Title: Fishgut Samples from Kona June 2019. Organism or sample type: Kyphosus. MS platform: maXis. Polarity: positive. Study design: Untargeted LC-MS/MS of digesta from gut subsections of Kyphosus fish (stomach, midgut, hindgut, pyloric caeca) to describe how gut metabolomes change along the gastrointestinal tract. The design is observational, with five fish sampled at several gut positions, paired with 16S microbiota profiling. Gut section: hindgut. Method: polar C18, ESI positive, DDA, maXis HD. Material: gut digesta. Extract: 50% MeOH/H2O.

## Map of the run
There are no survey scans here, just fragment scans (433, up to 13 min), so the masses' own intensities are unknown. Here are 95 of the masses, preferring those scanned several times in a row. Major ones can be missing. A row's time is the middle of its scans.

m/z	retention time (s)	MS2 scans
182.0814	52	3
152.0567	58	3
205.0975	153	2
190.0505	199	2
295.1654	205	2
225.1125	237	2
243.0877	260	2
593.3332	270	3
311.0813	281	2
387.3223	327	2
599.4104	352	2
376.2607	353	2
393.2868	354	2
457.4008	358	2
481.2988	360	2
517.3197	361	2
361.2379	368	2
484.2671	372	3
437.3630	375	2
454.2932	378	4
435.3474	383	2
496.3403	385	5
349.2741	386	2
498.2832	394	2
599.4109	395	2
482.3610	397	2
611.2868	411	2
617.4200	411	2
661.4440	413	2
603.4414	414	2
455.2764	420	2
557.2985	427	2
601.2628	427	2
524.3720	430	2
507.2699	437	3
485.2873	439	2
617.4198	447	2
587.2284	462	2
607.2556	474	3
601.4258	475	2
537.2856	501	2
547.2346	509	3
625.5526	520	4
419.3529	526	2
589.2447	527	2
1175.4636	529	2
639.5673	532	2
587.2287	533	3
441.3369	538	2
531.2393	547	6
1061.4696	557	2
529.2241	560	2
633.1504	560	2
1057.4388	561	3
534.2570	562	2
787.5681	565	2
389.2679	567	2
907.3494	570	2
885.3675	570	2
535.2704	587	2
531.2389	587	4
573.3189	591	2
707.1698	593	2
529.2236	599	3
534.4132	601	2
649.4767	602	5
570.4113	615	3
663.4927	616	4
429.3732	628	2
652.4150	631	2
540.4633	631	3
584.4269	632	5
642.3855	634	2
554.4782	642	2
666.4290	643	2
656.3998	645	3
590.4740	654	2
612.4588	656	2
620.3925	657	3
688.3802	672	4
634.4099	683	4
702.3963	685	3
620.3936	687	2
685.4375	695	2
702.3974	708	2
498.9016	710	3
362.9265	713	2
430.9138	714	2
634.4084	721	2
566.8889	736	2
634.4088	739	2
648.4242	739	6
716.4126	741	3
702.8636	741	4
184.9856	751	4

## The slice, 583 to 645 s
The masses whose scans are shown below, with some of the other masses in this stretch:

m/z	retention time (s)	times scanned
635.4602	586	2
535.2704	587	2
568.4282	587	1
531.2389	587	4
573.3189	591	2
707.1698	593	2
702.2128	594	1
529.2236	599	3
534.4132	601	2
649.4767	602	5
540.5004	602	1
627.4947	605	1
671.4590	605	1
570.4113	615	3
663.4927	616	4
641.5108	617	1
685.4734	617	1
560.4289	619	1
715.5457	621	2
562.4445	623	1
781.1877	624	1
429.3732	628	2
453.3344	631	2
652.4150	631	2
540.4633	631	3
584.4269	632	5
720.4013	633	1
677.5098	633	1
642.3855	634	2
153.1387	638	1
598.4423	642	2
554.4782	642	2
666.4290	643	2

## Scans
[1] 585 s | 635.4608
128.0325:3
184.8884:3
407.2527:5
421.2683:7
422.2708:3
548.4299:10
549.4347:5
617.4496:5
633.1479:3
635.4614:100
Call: C34H64N2NaO7+; most likely C34H64N2O7 as [M+Na]+. No structure assigned.
Candidates for C34H64N2O7 [M+Na]+, with the chance of each: CC(C)CCCCCCCCCCC(CC(=O)NCC(=O)NC(CO)C(=O)O)OC(=O)CCCCCCCCCC(C)C (in silico) 0.07; CCCCCCCCCCCCC(=O)OC(CCCCCCCC)CCCCCCC(=O)NCC(=O)NC(CO)C(=O)O 0.06; CC(C)CCCCCCCCCCC(=O)OC(CCCCCCCCCC(C)C)CC(=O)NCC(=O)NC(CO)C(=O)O (in silico) 0.04; CCCCCCCCCCCCCC(=O)OC(CCCCCCC)CCCCCCC(=O)NCC(=O)NC(CO)C(=O)O 0.04; not listed 0.79
Fragment ions: 128.0325: C3H7NNaO3+; 407.2527: C20H36N2NaO5+; 421.2683: C21H38N2NaO5+; 617.4496: C34H62N2NaO6+ (loss of H2O); 635.4614: C34H64N2NaO7+ precursor

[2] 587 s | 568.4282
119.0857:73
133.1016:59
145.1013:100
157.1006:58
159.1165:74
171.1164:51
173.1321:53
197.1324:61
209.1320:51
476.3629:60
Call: By mass alone: 173.1321 C13H17+, 171.1164 C13H15+, 159.1165 C12H15+, 145.1013 C11H13+, 133.1016 C10H13+, 119.0857 C9H11+.

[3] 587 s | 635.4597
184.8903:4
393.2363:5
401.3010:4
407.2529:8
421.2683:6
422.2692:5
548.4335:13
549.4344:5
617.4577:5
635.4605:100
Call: The ion is C34H64N2NaO7+.

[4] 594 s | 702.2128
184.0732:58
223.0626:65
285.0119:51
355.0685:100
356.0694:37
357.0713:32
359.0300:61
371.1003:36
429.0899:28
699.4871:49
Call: Likely siloxane background ion.

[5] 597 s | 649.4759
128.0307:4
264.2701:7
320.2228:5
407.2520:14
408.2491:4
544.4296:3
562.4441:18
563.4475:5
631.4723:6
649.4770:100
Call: The ion is C35H66N2NaO7+. A better scan would help confirm this.

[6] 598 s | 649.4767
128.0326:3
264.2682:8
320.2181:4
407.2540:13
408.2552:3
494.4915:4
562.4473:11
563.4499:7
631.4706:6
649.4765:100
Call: The ion is C35H66N2NaO7+. A better scan would help confirm this.

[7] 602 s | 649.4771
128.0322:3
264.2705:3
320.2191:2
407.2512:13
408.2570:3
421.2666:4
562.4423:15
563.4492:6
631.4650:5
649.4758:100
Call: C35H66N2NaO7+; most likely C35H66N2O7 as [M+Na]+. No structure assigned. Class: Carboxylic acids and derivatives.
Candidates for C35H66N2O7 [M+Na]+, with the chance of each: CCCCCCCCCCCCCCC(=O)OC(CCCCCCC)CCCCCCC(=O)NCC(=O)NC(CO)C(=O)O 0.09; CC(C)CCCCCCCCCCCC(=O)OC(CCCCCCCCCC(C)C)CC(=O)NCC(=O)NC(CO)C(=O)O (in silico) 0.07; NAGlySer 14:0/16:0, CCCCCCCCCCCCCC(=O)OC(CCCCCCCC)CCCCCCC(=O)NCC(=O)NC(CO)C(=O)O 0.07; CC(C)CCCCCCCCCCC(=O)OC(CCCCCCCCCCC(C)C)CC(=O)NCC(=O)NC(CO)C(=O)O (in silico) 0.05; not listed 0.72
Fragment ions: 128.0322: C3H7NNaO3+; 320.2191: C17H31NNaO3+; 407.2512: C20H36N2NaO5+; 421.2666: C21H38N2NaO5+; 631.4650: C35H64N2NaO6+ (loss of H2O); 649.4758: C35H66N2NaO7+ precursor

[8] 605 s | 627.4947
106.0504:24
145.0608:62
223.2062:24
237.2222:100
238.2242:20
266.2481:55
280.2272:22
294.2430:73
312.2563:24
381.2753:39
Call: Elutes with scan 7, and together they fit one molecule, C35H66N2O7, as [M+Na]+ there and [M+H]+ here. So this ion is probably C35H67N2O7+.
Candidates for C35H66N2O7 [M+H]+, with the chance of each: NAGlySer 14:0/16:0, CCCCCCCCCCCCCC(=O)OC(CCCCCCCC)CCCCCCC(=O)NCC(=O)NC(CO)C(=O)O 0.10; CC(C)CCCCCCCCCCC(=O)OC(CCCCCCCCCCC(C)C)CC(=O)NCC(=O)NC(CO)C(=O)O (in silico) 0.05; CCCCCCCCCCCCCCC(=O)OC(CCCCCCC)CCCCCCC(=O)NCC(=O)NC(CO)C(=O)O 0.04; CCCCCCCCCCCCCC(=O)OC(CCCCCCCCCCCCC)CC(=O)NCC(=O)NC(CO)C(=O)O (in silico) 0.04; not listed 0.77
Fragment ions: 106.0504: C3H8NO3+; 145.0608: C5H9N2O3+; 223.2062: C15H27O+; 237.2222: C16H29O+; 266.2481: C17H32NO+; 280.2272: C17H30NO2+; 294.2430: C18H32NO2+; 312.2563: C21H32N2+•; 381.2753: C21H37N2O4+

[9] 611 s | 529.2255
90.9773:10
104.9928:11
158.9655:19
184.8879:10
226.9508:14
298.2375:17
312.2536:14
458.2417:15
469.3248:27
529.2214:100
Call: Unassigned.

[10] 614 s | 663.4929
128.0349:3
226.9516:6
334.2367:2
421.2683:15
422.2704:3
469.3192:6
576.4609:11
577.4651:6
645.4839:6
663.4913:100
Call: Tentatively Topostin D (D640), CCCCCCCCCCCCCC(CC(=O)NCC(=O)NC(CO)C(=O)O)OC(=O)CCCCCCCCCCCC(C)C or a related isomer (C36H68N2O7, [M+Na]+).
Fragment ions: 128.0349: C5H6NO3+; 334.2367: C20H32NO3+; 421.2683: C21H38N2NaO5+; 645.4839: C36H66N2NaO6+ (loss of H2O); 663.4913: C36H68N2NaO7+ precursor

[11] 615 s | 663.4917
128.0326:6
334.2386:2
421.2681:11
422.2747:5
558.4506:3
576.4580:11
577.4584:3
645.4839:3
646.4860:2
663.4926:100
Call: Tentatively Topostin D (D640), CCCCCCCCCCCCCC(CC(=O)NCC(=O)NC(CO)C(=O)O)OC(=O)CCCCCCCCCCCC(C)C or a related isomer (C36H68N2O7, [M+Na]+).
Fragment ions: 128.0326: C3H7NNaO3+; 334.2386: C20H32NO3+; 421.2681: C21H38N2NaO5+; 576.4580: C33H63NNaO5+ (loss of C3H5NO2); 645.4839: C36H66N2NaO6+ (loss of H2O); 663.4926: C36H68N2NaO7+ precursor

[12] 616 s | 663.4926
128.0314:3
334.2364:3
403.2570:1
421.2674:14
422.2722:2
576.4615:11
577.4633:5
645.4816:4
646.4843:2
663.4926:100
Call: Tentatively Topostin D (D640), CCCCCCCCCCCCCC(CC(=O)NCC(=O)NC(CO)C(=O)O)OC(=O)CCCCCCCCCCCC(C)C or a related isomer (C36H68N2O7, [M+Na]+). Class: Carboxylic acids and derivatives.
Fragment ions: 128.0314: C3H7NNaO3+; 334.2364: C18H33NNaO3+; 403.2570: C21H36N2NaO4+; 421.2674: C21H38N2NaO5+; 645.4816: C36H66N2NaO6+ (loss of H2O); 663.4926: C36H68N2NaO7+ precursor

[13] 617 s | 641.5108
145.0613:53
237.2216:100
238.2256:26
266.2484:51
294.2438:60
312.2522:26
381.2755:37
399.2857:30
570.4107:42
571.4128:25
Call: Elutes with scan 10, and the two masses fit one molecule, C36H68N2O7, as [M+Na]+ there and [M+H]+ here. The ion is then C36H69N2O7+.
Candidates for C36H68N2O7 [M+H]+, with the chance of each: Topostin D (D640), CCCCCCCCCCCCCC(CC(=O)NCC(=O)NC(CO)C(=O)O)OC(=O)CCCCCCCCCCCC(C)C 0.21; CC(C)CCCCCCCCCCCC(=O)OC(CCCCCCCCCCC(C)C)CC(=O)NCC(=O)NC(CO)C(=O)O 0.20; NAGlySer 15:0/16:0, CCCCCCCCCCCCCCC(=O)OC(CCCCCCCC)CCCCCCC(=O)NCC(=O)NC(CO)C(=O)O 0.13; not listed 0.46
Fragment ions: 145.0613: C5H9N2O3+; 237.2216: C16H29O+; 266.2484: C17H32NO+; 294.2438: C18H32NO2+; 381.2755: C21H37N2O4+; 399.2857: C21H39N2O5+

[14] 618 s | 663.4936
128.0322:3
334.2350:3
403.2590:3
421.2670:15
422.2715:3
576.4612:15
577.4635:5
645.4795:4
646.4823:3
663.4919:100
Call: Tentatively Topostin D (D640), CCCCCCCCCCCCCC(CC(=O)NCC(=O)NC(CO)C(=O)O)OC(=O)CCCCCCCCCCCC(C)C or a related isomer (C36H68N2O7, [M+Na]+).
Fragment ions: 128.0322: C3H7NNaO3+; 334.2350: C18H33NNaO3+; 421.2670: C21H38N2NaO5+; 645.4795: C36H66N2NaO6+ (loss of H2O); 663.4919: C36H68N2NaO7+ precursor

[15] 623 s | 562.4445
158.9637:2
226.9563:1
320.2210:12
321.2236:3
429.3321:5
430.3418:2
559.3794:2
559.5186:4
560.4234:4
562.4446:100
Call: The ion is C32H61NNaO5+. Another ion of the same compound would help confirm this.

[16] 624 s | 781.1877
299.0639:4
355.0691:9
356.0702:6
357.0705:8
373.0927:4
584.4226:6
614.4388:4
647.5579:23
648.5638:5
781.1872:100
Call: Likely siloxane background ion. A better scan would help confirm this.

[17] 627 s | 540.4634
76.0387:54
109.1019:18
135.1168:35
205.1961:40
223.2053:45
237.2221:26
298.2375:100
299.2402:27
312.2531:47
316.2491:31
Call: Tentatively CC(C)CCCCCCCCCCCC(=O)OC(CCCCCCCCCC(C)C)CC(=O)NCC(=O)O or a related isomer (C32H61NO5, [M+H]+). Class: Carboxylic acids and derivatives.
Candidates for C32H61NO5 [M+H]+, with the chance of each: CC(C)CCCCCCCCCCCC(=O)OC(CCCCCCCCCC(C)C)CC(=O)NCC(=O)O 0.36; 2-(8-pentadecanoyloxypentadecanoylamino)acetic acid, CCCCCCCCCCCCCCC(=O)OC(CCCCCCC)CCCCCCC(=O)NCC(=O)O 0.06; CC(C)CCCCCCCCCCC(=O)OC(CCCCCCCCCCC(C)C)CC(=O)NCC(=O)O 0.04; not listed 0.54
Fragment ions: 76.0387: C2H6NO2+; 109.1019: C8H13+; 135.1168: C10H15+; 205.1961: C15H25+; 223.2053: C15H27O+; 237.2221: C16H29O+; 298.2375: C17H32NO3+; 312.2531: C18H34NO3+; 316.2491: C17H34NO4+

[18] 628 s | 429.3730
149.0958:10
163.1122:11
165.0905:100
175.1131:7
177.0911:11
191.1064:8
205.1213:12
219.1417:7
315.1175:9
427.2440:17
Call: The ion is C29H49O2+. Class: Prenol lipids. A better scan would help confirm this.
Fragment ions: 149.0958: C10H13O+; 163.1122: C11H15O+; 165.0905: C10H13O2+; 177.0911: C11H13O2+; 191.1064: C12H15O2+

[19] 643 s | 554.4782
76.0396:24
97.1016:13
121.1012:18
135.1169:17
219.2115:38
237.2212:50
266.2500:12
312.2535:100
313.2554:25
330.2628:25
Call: Tentatively CC(C)CCCCCCCCCCCC(=O)OC(CCCCCCCCCCC(C)C)CC(=O)NCC(=O)O or a related isomer (C33H63NO5, [M+H]+). Class: Carboxylic acids and derivatives.
Candidates for C33H63NO5 [M+H]+, with the chance of each: CC(C)CCCCCCCCCCCC(=O)OC(CCCCCCCCCCC(C)C)CC(=O)NCC(=O)O 0.11; Topostin B-553, CCCCCCCCCCCCCC(CC(=O)NCC(=O)O)OC(=O)CCCCCCCCCCCC(C)C 0.08; not listed 0.81
Fragment ions: 76.0396: C2H6NO2+; 97.1016: C7H13+; 121.1012: C9H13+; 135.1169: C10H15+; 219.2115: C16H27+; 237.2212: C16H29O+; 312.2535: C18H34NO3+

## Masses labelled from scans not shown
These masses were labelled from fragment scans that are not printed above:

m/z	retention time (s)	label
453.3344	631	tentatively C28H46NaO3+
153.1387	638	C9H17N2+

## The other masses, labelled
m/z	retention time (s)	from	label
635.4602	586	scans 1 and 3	probably C34H64N2O7 [M+Na]+
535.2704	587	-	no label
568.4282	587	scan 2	no label
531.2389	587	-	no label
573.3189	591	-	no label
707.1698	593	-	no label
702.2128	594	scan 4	probably a siloxane background ion
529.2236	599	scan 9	no label
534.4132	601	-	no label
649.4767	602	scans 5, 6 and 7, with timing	probably [M+Na]+ of the molecule that gives 627.4947 (C35H66N2O7)
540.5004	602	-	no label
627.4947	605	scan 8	probably C35H66N2O7 [M+H]+
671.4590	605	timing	probably [M+2Na-H]+ of the molecule that gives 627.4947 (C35H66N2O7)
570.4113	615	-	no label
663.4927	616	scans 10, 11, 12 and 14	tentatively Topostin D (D640) or an isomer, C36H68N2O7 [M+Na]+
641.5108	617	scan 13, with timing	probably [M+H]+ of the molecule that gives 663.4927 (tentatively Topostin D (D640) or an isomer)
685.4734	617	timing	probably [M+2Na-H]+ of the molecule that gives 663.4927 (tentatively Topostin D (D640) or an isomer)
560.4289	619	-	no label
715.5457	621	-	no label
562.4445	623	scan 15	probably C32H61NNaO5+
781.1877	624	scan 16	probably a siloxane background ion
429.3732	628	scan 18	probably C29H49O2+
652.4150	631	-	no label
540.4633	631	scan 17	tentatively CC(C)CCCCCCCCCCCC(=O)OC(CCCCCCCCCC(C)C)CC(=O)NCC(=O)O or an isomer, C32H61NO5 [M+H]+
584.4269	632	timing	probably [M+2Na-H]+ of the molecule that gives 540.4633 (C32H61NO5)
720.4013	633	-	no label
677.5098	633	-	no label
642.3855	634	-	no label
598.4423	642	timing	probably [M+2Na-H]+ of the molecule that gives 554.4782 (C33H63NO5)
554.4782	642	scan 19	tentatively CC(C)CCCCCCCCCCCC(=O)OC(CCCCCCCCCCC(C)C)CC(=O)NCC(=O)O or an isomer, C33H63NO5 [M+H]+
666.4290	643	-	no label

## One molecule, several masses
- At 605 s, 3 masses probably come from one molecule, C35H66N2O7: 627.4947 [M+H]+, 649.4767 [M+Na]+ and 671.4590 [M+2Na-H]+.
- At 616 s, 3 masses probably come from one molecule, tentatively Topostin D (D640) or an isomer (C36H68N2O7): 663.4927 [M+Na]+, 641.5108 [M+H]+ and 685.4734 [M+2Na-H]+.
- At 631 s, 2 masses probably come from one molecule, tentatively CC(C)CCCCCCCCCCCC(=O)OC(CCCCCCCCCC(C)C)CC(=O)NCC(=O)O or an isomer (C32H61NO5): 540.4633 [M+H]+ and 584.4269 [M+2Na-H]+.
- At 642 s, 2 masses probably come from one molecule, tentatively CC(C)CCCCCCCCCCCC(=O)OC(CCCCCCCCCCC(C)C)CC(=O)NCC(=O)O or an isomer (C33H63NO5): 554.4782 [M+H]+ and 598.4423 [M+2Na-H]+.